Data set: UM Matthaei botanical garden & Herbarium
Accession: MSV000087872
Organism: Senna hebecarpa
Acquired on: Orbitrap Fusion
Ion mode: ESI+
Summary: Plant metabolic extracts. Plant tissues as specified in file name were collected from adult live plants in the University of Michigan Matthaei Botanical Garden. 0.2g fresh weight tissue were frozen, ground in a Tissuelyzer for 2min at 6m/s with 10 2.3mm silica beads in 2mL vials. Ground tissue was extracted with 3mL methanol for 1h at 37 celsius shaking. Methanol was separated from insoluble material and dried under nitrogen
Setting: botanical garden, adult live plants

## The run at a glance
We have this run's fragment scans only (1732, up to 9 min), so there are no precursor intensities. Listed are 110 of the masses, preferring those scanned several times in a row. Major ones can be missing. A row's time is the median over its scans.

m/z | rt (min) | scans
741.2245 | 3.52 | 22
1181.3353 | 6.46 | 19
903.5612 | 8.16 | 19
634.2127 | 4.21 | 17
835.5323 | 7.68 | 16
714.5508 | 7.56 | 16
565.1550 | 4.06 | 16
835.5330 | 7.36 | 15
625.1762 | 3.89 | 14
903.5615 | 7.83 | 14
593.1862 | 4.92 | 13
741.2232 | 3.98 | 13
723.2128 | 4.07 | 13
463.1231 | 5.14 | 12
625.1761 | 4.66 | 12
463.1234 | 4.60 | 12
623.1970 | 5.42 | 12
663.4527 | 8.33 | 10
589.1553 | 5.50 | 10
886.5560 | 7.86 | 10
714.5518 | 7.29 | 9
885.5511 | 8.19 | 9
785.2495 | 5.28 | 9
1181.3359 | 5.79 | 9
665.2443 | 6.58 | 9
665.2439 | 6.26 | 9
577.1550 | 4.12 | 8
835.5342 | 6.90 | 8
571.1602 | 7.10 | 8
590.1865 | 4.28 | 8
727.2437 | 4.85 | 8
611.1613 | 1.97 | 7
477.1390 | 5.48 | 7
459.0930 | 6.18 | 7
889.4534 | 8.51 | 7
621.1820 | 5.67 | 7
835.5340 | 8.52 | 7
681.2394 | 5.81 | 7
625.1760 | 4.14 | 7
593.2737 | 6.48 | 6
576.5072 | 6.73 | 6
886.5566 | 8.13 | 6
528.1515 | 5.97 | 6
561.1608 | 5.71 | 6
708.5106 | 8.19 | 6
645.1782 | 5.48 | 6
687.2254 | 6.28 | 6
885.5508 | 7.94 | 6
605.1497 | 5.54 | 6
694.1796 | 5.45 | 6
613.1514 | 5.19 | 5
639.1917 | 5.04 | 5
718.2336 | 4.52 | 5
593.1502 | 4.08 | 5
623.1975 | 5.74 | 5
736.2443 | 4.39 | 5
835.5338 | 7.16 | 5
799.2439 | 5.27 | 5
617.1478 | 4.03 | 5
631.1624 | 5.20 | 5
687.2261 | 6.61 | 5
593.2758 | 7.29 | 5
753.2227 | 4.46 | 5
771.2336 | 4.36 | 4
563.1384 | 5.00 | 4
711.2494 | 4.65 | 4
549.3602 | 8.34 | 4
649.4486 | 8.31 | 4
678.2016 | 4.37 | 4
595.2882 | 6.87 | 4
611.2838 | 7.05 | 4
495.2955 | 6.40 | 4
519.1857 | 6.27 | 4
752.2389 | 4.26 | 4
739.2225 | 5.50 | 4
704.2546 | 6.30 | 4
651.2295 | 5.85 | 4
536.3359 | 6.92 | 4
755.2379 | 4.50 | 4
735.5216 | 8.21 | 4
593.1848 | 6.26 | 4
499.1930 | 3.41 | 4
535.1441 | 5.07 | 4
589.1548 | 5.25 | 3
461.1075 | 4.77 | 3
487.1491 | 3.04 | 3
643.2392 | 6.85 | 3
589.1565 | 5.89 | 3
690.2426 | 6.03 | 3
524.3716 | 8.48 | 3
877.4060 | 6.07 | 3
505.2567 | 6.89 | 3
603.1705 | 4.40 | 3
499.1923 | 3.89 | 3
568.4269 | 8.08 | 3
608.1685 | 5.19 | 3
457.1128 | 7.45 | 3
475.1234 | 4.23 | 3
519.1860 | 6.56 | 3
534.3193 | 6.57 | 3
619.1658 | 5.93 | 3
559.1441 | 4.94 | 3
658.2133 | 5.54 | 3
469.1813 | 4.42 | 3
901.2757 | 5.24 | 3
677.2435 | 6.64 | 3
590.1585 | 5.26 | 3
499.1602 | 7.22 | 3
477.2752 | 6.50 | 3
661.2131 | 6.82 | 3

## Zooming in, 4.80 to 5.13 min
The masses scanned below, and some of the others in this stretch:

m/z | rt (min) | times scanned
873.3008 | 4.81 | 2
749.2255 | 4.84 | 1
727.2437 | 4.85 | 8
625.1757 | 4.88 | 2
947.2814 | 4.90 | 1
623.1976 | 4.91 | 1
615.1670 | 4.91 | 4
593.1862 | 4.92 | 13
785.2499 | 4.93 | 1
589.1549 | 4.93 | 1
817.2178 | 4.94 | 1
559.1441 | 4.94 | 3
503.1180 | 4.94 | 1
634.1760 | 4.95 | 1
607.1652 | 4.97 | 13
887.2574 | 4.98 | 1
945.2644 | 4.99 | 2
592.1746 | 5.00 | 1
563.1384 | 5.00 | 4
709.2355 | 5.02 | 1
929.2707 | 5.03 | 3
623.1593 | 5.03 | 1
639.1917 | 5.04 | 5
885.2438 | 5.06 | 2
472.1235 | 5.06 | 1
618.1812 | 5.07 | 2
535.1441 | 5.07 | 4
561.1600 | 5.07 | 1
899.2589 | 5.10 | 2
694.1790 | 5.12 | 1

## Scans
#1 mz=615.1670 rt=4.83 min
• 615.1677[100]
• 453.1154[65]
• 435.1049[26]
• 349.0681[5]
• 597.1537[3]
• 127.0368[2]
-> Likely formula C28H32O14 ([M+Na]+, ion C28H32NaO14+). Confidence 1.00. Likely class: Flavonoids.
Annotated peaks: 349.0681 = C18H14NaO6+; 435.1049 = C22H20NaO8+; 453.1154 = C22H22NaO9+; 615.1677 = C28H32NaO14+ (precursor)

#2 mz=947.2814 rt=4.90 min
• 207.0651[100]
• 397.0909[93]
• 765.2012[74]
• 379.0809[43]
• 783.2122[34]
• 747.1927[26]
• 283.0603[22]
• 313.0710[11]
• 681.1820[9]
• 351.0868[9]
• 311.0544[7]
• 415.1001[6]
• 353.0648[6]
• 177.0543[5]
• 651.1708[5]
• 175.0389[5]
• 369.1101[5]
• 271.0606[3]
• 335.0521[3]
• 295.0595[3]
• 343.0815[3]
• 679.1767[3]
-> Likely formula C44H50O23 ([M+H]+, ion C44H51O23+). Confidence 0.97. Likely class: Flavonoids.
Annotated peaks: 175.0389 = C10H7O3+; 177.0543 = C10H9O3+; 207.0651 = C11H11O4+; 283.0603 = C16H11O5+; 311.0544 = C17H11O6+; 313.0710 = C17H13O6+; 351.0868 = C20H15O6+; 353.0648 = C19H13O7+; 379.0809 = C21H15O7+; 397.0909 = C21H17O8+; 651.1708 = C33H31O14+; 681.1820 = C34H33O15+; 765.2012 = C38H37O17+; 783.2122 = C38H39O18+

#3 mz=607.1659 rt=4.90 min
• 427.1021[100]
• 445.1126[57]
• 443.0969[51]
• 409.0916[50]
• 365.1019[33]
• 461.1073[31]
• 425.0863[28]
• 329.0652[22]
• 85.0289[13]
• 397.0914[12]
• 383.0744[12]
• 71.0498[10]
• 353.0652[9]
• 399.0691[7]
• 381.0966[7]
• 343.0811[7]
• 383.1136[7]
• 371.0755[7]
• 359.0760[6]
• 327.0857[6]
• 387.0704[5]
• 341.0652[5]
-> Likely formula C28H30O15 ([M+H]+, ion C28H31O15+). Confidence 0.86.
Annotated peaks: 71.0498 = C4H7O+; 85.0289 = C4H5O2+; 327.0857 = C18H15O6+; 329.0652 = C17H13O7+; 341.0652 = C18H13O7+; 343.0811 = C18H15O7+; 353.0652 = C19H13O7+; 359.0760 = C18H15O8+; 365.1019 = C21H17O6+; 371.0755 = C19H15O8+; 381.0966 = C21H17O7+; 383.1136 = C21H19O7+; 387.0704 = C19H15O9+; 397.0914 = C21H17O8+; 409.0916 = C22H17O8+; 425.0863 = C22H17O9+; 427.1021 = C22H19O9+; 443.0969 = C22H19O10+; 445.1126 = C22H21O10+; 461.1073 = C22H21O11+

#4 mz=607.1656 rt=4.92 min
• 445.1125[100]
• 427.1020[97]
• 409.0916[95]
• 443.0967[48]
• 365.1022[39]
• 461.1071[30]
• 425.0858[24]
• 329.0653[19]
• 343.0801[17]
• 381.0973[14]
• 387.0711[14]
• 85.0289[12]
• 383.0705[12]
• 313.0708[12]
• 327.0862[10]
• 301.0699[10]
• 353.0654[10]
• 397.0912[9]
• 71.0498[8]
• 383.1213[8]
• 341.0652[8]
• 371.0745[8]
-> Likely formula C28H30O15 ([M+H]+, ion C28H31O15+). Confidence 0.86.
Annotated peaks: 71.0498 = C4H7O+; 85.0289 = C4H5O2+; 301.0699 = C16H13O6+; 313.0708 = C17H13O6+; 327.0862 = C18H15O6+; 329.0653 = C17H13O7+; 341.0652 = C18H13O7+; 343.0801 = C18H15O7+; 353.0654 = C19H13O7+; 365.1022 = C21H17O6+; 381.0973 = C21H17O7+; 387.0711 = C19H15O9+; 397.0912 = C21H17O8+; 409.0916 = C22H17O8+; 425.0858 = C22H17O9+; 427.1020 = C22H19O9+; 443.0967 = C22H19O10+; 445.1125 = C22H21O10+; 461.1071 = C22H21O11+

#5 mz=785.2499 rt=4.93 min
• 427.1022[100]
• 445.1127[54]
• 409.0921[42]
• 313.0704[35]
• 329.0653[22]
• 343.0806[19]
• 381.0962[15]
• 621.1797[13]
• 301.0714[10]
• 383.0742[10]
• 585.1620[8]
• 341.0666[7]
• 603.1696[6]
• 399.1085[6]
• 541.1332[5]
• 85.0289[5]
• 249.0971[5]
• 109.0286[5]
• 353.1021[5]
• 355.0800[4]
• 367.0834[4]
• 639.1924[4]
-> Likely formula C35H44O20 ([M+H]+, ion C35H45O20+). Confidence 0.83.
Annotated peaks: 85.0289 = C4H5O2+; 109.0286 = C6H5O2+; 249.0971 = C10H17O7+; 301.0714 = C16H13O6+; 313.0704 = C17H13O6+; 329.0653 = C17H13O7+; 341.0666 = C18H13O7+; 343.0806 = C18H15O7+; 353.1021 = C20H17O6+; 381.0962 = C21H17O7+; 399.1085 = C21H19O8+; 409.0921 = C22H17O8+; 427.1022 = C22H19O9+; 445.1127 = C22H21O10+; 603.1696 = C29H31O14+; 621.1797 = C29H33O15+

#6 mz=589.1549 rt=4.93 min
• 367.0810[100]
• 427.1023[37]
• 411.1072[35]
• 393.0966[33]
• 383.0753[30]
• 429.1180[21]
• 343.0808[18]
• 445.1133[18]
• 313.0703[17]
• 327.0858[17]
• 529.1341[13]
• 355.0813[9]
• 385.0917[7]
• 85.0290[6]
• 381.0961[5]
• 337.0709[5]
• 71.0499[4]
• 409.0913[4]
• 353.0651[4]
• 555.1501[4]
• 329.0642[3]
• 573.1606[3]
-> Likely formula C28H28O14 ([M+H]+, ion C28H29O14+). Confidence 0.75. Likely class: Flavonoids.
Annotated peaks: 85.0290 = C4H5O2+; 313.0703 = C17H13O6+; 327.0858 = C18H15O6+; 337.0709 = C19H13O6+; 343.0808 = C18H15O7+; 355.0813 = C19H15O7+; 367.0810 = C20H15O7+; 381.0961 = C21H17O7+; 383.0753 = C20H15O8+; 385.0917 = C20H17O8+; 393.0966 = C22H17O7+; 411.1072 = C22H19O8+; 427.1023 = C22H19O9+; 429.1180 = C22H21O9+; 445.1133 = C22H21O10+; 529.1341 = C26H25O12+

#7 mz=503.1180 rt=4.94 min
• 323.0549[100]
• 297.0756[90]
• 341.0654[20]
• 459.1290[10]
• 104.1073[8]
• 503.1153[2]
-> Composition C24H23O12+; not identified further. Confidence 0.98.
Annotated peaks: 297.0756 = C17H13O5+; 323.0549 = C18H11O6+; 341.0654 = C18H13O7+; 459.1290 = C23H23O10+; 503.1153 = C24H23O12+ (precursor)

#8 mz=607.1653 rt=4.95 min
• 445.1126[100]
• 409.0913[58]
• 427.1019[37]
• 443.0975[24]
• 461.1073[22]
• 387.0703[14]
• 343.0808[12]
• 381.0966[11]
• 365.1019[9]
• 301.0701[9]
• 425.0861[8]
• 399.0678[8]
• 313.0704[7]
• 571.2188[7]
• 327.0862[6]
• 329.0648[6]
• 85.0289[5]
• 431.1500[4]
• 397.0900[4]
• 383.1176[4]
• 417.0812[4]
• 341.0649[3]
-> Likely formula C28H30O15 ([M+H]+, ion C28H31O15+). Confidence 0.85.
Annotated peaks: 85.0289 = C4H5O2+; 301.0701 = C16H13O6+; 313.0704 = C17H13O6+; 327.0862 = C18H15O6+; 329.0648 = C17H13O7+; 343.0808 = C18H15O7+; 365.1019 = C21H17O6+; 381.0966 = C21H17O7+; 383.1176 = C14H23O12+; 387.0703 = C19H15O9+; 409.0913 = C22H17O8+; 425.0861 = C22H17O9+; 427.1019 = C22H19O9+; 431.1500 = C26H23O6+; 443.0975 = C22H19O10+; 445.1126 = C22H21O10+; 461.1073 = C22H21O11+

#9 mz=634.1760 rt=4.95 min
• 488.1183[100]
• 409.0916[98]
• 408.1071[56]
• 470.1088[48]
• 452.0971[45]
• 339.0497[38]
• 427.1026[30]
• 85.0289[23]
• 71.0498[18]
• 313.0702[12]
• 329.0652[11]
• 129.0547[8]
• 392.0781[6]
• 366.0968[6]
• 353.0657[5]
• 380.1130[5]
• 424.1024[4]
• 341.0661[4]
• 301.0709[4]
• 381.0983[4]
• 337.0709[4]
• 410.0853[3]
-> Tentative composition C29H32NO15+. Confidence 0.58.
Annotated peaks: 71.0498 = C4H7O+; 85.0289 = C4H5O2+; 129.0547 = C6H9O3+; 301.0709 = C16H13O6+; 313.0702 = C17H13O6+; 329.0652 = C17H13O7+; 339.0497 = C18H11O7+; 341.0661 = C18H13O7+; 353.0657 = C19H13O7+; 366.0968 = C20H16NO6+; 380.1130 = C21H18NO6+; 392.0781 = C21H14NO7+; 408.1071 = C22H18NO7+; 409.0916 = C22H17O8+; 424.1024 = C22H18NO8+; 427.1026 = C22H19O9+; 452.0971 = C23H18NO9+; 470.1088 = C23H20NO10+; 488.1183 = C23H22NO11+

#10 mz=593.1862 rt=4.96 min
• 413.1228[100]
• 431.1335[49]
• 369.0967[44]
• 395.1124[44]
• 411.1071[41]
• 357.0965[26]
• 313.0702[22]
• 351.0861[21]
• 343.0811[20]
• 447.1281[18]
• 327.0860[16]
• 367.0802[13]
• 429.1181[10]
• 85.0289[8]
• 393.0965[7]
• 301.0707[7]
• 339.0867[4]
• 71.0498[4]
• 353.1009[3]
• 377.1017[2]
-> Comes out with scan 1, and together they fit one molecule, C28H32O14, as [M+Na]+ there and [M+H]+ here. The ion is then C28H33O14+.
Annotated peaks: 85.0289 = C4H5O2+; 301.0707 = C16H13O6+; 313.0702 = C17H13O6+; 327.0860 = C18H15O6+; 339.0867 = C19H15O6+; 343.0811 = C18H15O7+; 351.0861 = C20H15O6+; 357.0965 = C19H17O7+; 367.0802 = C20H15O7+; 369.0967 = C20H17O7+; 395.1124 = C22H19O7+; 411.1071 = C22H19O8+; 413.1228 = C22H21O8+; 429.1181 = C22H21O9+; 431.1335 = C22H23O9+; 447.1281 = C22H23O10+

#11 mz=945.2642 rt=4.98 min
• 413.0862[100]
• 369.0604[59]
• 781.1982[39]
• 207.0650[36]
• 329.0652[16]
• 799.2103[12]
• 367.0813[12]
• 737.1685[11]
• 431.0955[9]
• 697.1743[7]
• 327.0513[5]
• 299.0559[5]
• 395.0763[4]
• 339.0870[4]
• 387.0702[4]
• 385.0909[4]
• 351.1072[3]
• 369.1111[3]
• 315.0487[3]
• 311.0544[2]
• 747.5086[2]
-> Tentative composition C44H49O23+. This ion alone may not settle the call. Confidence 0.62.
Annotated peaks: 207.0650 = C11H11O4+; 299.0559 = C16H11O6+; 327.0513 = C17H11O7+; 329.0652 = C17H13O7+; 367.0813 = C20H15O7+; 369.0604 = C19H13O8+; 413.0862 = C21H17O9+; 431.0955 = C21H19O10+; 697.1743 = C34H33O16+; 737.1685 = C36H33O17+; 781.1982 = C38H37O18+; 799.2103 = C38H39O19+

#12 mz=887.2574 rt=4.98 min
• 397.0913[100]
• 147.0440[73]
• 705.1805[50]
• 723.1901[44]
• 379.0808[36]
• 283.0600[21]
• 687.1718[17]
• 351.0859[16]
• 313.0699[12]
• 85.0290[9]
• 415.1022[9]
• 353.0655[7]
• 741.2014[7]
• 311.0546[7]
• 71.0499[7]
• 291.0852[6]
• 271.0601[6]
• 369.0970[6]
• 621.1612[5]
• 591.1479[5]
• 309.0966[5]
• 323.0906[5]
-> Likely formula C42H46O21 ([M+H]+, ion C42H47O21+). Confidence 0.90.
Annotated peaks: 71.0499 = C4H7O+; 85.0290 = C4H5O2+; 147.0440 = C9H7O2+; 271.0601 = C15H11O5+; 283.0600 = C16H11O5+; 291.0852 = C15H15O6+; 309.0966 = C15H17O7+; 311.0546 = C17H11O6+; 313.0699 = C17H13O6+; 323.0906 = C19H15O5+; 351.0859 = C20H15O6+; 353.0655 = C19H13O7+; 369.0970 = C20H17O7+; 379.0808 = C21H15O7+; 397.0913 = C21H17O8+; 415.1022 = C21H19O9+; 591.1479 = C31H27O12+; 621.1612 = C32H29O13+; 705.1805 = C36H33O15+; 723.1901 = C36H35O16+; 741.2014 = C36H37O17+

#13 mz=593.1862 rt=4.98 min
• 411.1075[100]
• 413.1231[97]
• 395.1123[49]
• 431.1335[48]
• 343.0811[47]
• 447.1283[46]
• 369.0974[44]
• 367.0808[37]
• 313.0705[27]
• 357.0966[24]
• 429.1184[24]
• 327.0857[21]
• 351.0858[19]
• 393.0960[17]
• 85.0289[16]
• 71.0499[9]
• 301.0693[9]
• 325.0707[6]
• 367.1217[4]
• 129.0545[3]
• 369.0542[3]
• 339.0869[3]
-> Comes out with scan 1, and the two masses fit one molecule, C28H32O14, as [M+Na]+ there and [M+H]+ here. The ion is then C28H33O14+.
Annotated peaks: 71.0499 = C4H7O+; 85.0289 = C4H5O2+; 313.0705 = C17H13O6+; 325.0707 = C18H13O6+; 327.0857 = C18H15O6+; 343.0811 = C18H15O7+; 351.0858 = C20H15O6+; 357.0966 = C19H17O7+; 367.0808 = C20H15O7+; 369.0974 = C20H17O7+; 395.1123 = C22H19O7+; 411.1075 = C22H19O8+; 413.1231 = C22H21O8+; 429.1184 = C22H21O9+; 431.1335 = C22H23O9+; 447.1283 = C22H23O10+

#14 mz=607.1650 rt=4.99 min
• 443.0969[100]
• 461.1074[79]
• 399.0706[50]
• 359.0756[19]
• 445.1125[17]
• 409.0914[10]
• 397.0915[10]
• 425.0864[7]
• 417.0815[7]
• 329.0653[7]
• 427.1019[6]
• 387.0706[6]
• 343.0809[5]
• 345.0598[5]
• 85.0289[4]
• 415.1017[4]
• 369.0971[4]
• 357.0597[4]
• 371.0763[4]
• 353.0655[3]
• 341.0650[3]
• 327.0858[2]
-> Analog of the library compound (CC1OC(c2c(O)cc3oc(-c4ccc(O)cc4)cc(=O)c3c2O)C(OC2OC(C)C(O)C(O)C2O)C(O)C1=O); mass difference +46.0055, +CH2O2. (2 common, 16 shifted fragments) That gives C28H30O15 ([M+H]+). The formula is firmer than the structure.
Annotated peaks: 85.0289 = C4H5O2+; 327.0858 = C18H15O6+; 329.0653 = C17H13O7+; 341.0650 = C18H13O7+; 343.0809 = C18H15O7+; 345.0598 = C17H13O8+; 353.0655 = C19H13O7+; 357.0597 = C18H13O8+; 359.0756 = C18H15O8+; 369.0971 = C20H17O7+; 371.0763 = C19H15O8+; 397.0915 = C21H17O8+; 399.0706 = C20H15O9+; 415.1017 = C21H19O9+; 417.0815 = C20H17O10+; 425.0864 = C22H17O9+; 443.0969 = C22H19O10+; 461.1074 = C22H21O11+

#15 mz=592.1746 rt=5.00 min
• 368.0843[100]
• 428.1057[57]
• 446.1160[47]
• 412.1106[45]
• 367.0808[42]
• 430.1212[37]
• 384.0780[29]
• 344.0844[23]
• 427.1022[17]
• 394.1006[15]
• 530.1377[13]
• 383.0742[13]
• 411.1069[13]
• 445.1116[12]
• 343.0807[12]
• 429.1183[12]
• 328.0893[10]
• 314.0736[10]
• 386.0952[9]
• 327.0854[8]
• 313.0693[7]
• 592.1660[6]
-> Composition C28H31O14+; not identified further. What was isolated is the M+1 isotope of that ion.

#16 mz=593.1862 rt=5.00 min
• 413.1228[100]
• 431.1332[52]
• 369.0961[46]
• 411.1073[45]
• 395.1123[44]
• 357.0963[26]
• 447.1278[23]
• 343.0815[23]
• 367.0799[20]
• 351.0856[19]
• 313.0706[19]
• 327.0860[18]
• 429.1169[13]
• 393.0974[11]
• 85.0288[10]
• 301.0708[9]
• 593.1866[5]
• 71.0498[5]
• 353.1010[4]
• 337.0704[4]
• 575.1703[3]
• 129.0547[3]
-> Comes out with scan 1, and the two masses fit one molecule, C28H32O14, as [M+Na]+ there and [M+H]+ here. That would make the ion C28H33O14+.
Annotated peaks: 71.0498 = C4H7O+; 85.0288 = C4H5O2+; 301.0708 = C16H13O6+; 313.0706 = C17H13O6+; 327.0860 = C18H15O6+; 343.0815 = C18H15O7+; 351.0856 = C20H15O6+; 357.0963 = C19H17O7+; 367.0799 = C20H15O7+; 369.0961 = C20H17O7+; 395.1123 = C22H19O7+; 411.1073 = C22H19O8+; 413.1228 = C22H21O8+; 429.1169 = C22H21O9+; 431.1332 = C22H23O9+; 447.1278 = C22H23O10+; 593.1866 = C28H33O14+ (precursor)

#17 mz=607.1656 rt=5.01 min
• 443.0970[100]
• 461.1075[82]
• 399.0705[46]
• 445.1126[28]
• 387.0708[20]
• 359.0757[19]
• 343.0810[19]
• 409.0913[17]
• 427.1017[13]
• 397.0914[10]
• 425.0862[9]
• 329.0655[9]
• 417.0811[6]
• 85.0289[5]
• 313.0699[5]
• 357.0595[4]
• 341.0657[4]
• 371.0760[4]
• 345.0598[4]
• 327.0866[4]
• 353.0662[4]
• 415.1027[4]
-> Level 3: related to the [M+H]+ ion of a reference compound, CC1OC(c2c(O)cc3oc(-c4ccc(O)cc4)cc(=O)c3c2O)C(OC2OC(C)C(O)C(O)C2O)C(O)C1=O, with +CH2O2 (+46.0055 Da). 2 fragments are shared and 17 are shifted. So [M+H]+ of C28H30O15. The link is tentative.
Annotated peaks: 85.0289 = C4H5O2+; 313.0699 = C17H13O6+; 327.0866 = C18H15O6+; 329.0655 = C17H13O7+; 341.0657 = C18H13O7+; 343.0810 = C18H15O7+; 345.0598 = C17H13O8+; 353.0662 = C19H13O7+; 357.0595 = C18H13O8+; 359.0757 = C18H15O8+; 371.0760 = C19H15O8+; 397.0914 = C21H17O8+; 399.0705 = C20H15O9+; 415.1027 = C21H19O9+; 417.0811 = C20H17O10+; 425.0862 = C22H17O9+; 443.0970 = C22H19O10+; 461.1075 = C22H21O11+

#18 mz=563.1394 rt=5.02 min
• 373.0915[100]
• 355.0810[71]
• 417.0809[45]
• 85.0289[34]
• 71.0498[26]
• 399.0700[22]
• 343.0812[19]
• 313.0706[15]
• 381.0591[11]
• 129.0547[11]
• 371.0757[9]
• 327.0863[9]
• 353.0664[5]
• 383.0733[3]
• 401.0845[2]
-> Likely formula C26H26O14 ([M+H]+, ion C26H27O14+). Confidence 0.75.
Annotated peaks: 71.0498 = C4H7O+; 85.0289 = C4H5O2+; 129.0547 = C6H9O3+; 313.0706 = C17H13O6+; 327.0863 = C18H15O6+; 343.0812 = C18H15O7+; 353.0664 = C19H13O7+; 355.0810 = C19H15O7+; 371.0757 = C19H15O8+; 373.0915 = C19H17O8+; 381.0591 = C20H13O8+; 399.0700 = C20H15O9+; 417.0809 = C20H17O10+

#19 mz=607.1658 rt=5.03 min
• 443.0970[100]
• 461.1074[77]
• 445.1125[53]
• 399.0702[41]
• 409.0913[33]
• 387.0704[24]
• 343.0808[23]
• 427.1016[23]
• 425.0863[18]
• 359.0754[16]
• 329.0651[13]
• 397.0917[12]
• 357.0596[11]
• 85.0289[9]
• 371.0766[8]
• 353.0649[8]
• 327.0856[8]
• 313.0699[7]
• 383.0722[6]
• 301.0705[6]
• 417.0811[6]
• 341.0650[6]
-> Likely formula C28H30O15 ([M+H]+, ion C28H31O15+). Confidence 0.75. Likely class: Flavonoids.
Annotated peaks: 85.0289 = C4H5O2+; 301.0705 = C16H13O6+; 313.0699 = C17H13O6+; 327.0856 = C18H15O6+; 329.0651 = C17H13O7+; 341.0650 = C18H13O7+; 343.0808 = C18H15O7+; 353.0649 = C19H13O7+; 357.0596 = C18H13O8+; 359.0754 = C18H15O8+; 371.0766 = C19H15O8+; 387.0704 = C19H15O9+; 397.0917 = C21H17O8+; 399.0702 = C20H15O9+; 409.0913 = C22H17O8+; 417.0811 = C20H17O10+; 425.0863 = C22H17O9+; 427.1016 = C22H19O9+; 443.0970 = C22H19O10+; 445.1125 = C22H21O10+; 461.1074 = C22H21O11+

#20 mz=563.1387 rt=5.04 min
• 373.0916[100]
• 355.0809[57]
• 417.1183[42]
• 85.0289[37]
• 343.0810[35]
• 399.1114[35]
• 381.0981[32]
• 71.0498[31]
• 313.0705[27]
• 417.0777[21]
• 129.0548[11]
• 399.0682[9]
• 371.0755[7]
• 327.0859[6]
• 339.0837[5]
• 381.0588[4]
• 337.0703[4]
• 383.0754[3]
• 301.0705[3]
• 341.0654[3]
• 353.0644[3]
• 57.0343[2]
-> Likely formula C26H26O14 ([M+H]+, ion C26H27O14+). Confidence 0.73.
Annotated peaks: 71.0498 = C4H7O+; 85.0289 = C4H5O2+; 129.0548 = C6H9O3+; 313.0705 = C17H13O6+; 327.0859 = C18H15O6+; 343.0810 = C18H15O7+; 355.0809 = C19H15O7+; 371.0755 = C19H15O8+; 373.0916 = C19H17O8+; 381.0981 = C21H17O7+; 417.1183 = C21H21O9+

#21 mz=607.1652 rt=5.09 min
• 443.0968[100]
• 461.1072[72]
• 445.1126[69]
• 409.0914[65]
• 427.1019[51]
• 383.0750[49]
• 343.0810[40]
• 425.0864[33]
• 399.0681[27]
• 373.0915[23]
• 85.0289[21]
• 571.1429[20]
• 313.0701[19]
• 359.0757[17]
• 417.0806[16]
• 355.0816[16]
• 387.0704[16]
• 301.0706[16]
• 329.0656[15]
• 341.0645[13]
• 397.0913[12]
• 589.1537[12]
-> Likely formula C28H30O15 ([M+H]+, ion C28H31O15+). Confidence 0.83.
Annotated peaks: 85.0289 = C4H5O2+; 301.0706 = C16H13O6+; 313.0701 = C17H13O6+; 329.0656 = C17H13O7+; 341.0645 = C18H13O7+; 343.0810 = C18H15O7+; 355.0816 = C19H15O7+; 359.0757 = C18H15O8+; 373.0915 = C19H17O8+; 383.0750 = C20H15O8+; 387.0704 = C19H15O9+; 397.0913 = C21H17O8+; 409.0914 = C22H17O8+; 417.0806 = C20H17O10+; 425.0864 = C22H17O9+; 427.1019 = C22H19O9+; 443.0968 = C22H19O10+; 445.1126 = C22H21O10+; 461.1072 = C22H21O11+; 571.1429 = C28H27O13+; 589.1537 = C28H29O14+

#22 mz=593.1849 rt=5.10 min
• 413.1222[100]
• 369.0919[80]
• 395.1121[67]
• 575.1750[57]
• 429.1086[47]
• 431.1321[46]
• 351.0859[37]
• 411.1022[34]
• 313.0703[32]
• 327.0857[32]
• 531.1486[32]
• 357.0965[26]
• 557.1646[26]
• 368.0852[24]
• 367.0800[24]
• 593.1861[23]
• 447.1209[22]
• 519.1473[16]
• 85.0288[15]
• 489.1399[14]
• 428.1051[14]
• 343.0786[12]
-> This mass peaks at the same time as that of scan 1, and the two masses fit one molecule, C28H32O14, as [M+Na]+ there and [M+H]+ here. So this ion is probably C28H33O14+.
Candidates for C28H32O14 [M+H]+, with the chance of each: COc1cc(-c2cc(=O)c3c(O)c(C4CC(O)C(O)C(C)O4)c(OC4OC(CO)C(O)C(O)C4O)cc3o2)ccc1O: 18%; Torosaflavone B 3'-O-glucopyranoside, COc1ccc(-c2cc(=O)c3c(O)c(C4CC(O)C(O)C(C)O4)c(O)cc3o2)cc1OC1OC(CO)C(O)C(O)C1O: 5%; not listed: 77%
Annotated peaks: 85.0288 = C4H5O2+; 313.0703 = C17H13O6+; 327.0857 = C18H15O6+; 351.0859 = C20H15O6+; 357.0965 = C19H17O7+; 367.0800 = C20H15O7+; 395.1121 = C22H19O7+; 413.1222 = C22H21O8+; 431.1321 = C22H23O9+; 489.1399 = C24H25O11+; 531.1486 = C26H27O12+; 557.1646 = C28H29O12+; 575.1750 = C28H31O13+; 593.1861 = C28H33O14+ (precursor)

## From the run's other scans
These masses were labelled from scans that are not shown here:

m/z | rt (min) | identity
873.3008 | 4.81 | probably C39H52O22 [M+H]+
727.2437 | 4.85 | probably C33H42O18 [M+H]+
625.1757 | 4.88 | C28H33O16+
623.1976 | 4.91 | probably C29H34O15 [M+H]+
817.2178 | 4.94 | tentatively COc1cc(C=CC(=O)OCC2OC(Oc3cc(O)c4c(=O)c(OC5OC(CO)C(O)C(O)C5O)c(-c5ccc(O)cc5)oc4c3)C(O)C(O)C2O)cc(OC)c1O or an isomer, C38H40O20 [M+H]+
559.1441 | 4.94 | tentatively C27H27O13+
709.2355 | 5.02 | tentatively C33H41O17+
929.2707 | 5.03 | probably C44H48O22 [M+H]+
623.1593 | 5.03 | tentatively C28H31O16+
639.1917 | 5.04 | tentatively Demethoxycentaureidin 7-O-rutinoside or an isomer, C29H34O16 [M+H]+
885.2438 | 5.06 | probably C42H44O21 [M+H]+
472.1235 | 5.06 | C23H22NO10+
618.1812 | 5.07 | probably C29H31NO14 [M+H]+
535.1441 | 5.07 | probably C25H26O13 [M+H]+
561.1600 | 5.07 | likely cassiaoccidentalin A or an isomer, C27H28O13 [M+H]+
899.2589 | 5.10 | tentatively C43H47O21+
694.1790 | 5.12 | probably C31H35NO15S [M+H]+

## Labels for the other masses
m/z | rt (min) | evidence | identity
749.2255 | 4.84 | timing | probably [M+Na]+ of the molecule that gives 727.2437 (C33H42O18)
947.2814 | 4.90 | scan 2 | probably C44H50O23 [M+H]+
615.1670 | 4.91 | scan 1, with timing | probably [M+Na]+ of the molecule that gives 593.1862 (C28H32O14)
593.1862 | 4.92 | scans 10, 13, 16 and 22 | probably C28H32O14 [M+H]+
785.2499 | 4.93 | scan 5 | probably C35H44O20 [M+H]+
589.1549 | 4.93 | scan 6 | probably C28H28O14 [M+H]+
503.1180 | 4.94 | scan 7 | C24H23O12+
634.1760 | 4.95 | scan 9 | tentatively C29H32NO15+
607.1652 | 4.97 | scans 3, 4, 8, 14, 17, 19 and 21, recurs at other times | probably C28H30O15 [M+H]+ (perhaps background, or a peak's tail)
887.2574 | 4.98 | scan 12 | probably C42H46O21 [M+H]+
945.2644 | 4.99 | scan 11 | tentatively C44H49O23+
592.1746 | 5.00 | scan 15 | perhaps an isotope peak of C28H31O14+
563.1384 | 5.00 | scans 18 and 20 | probably C26H26O14 [M+H]+

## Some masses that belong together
- At 4.85 min, 2 masses probably come from one molecule, C33H42O18: 727.2437 [M+H]+ and 749.2255 [M+Na]+.
- At 4.92 min, 2 masses probably come from one molecule, C28H32O14: 593.1862 [M+H]+ and 615.1670 [M+Na]+.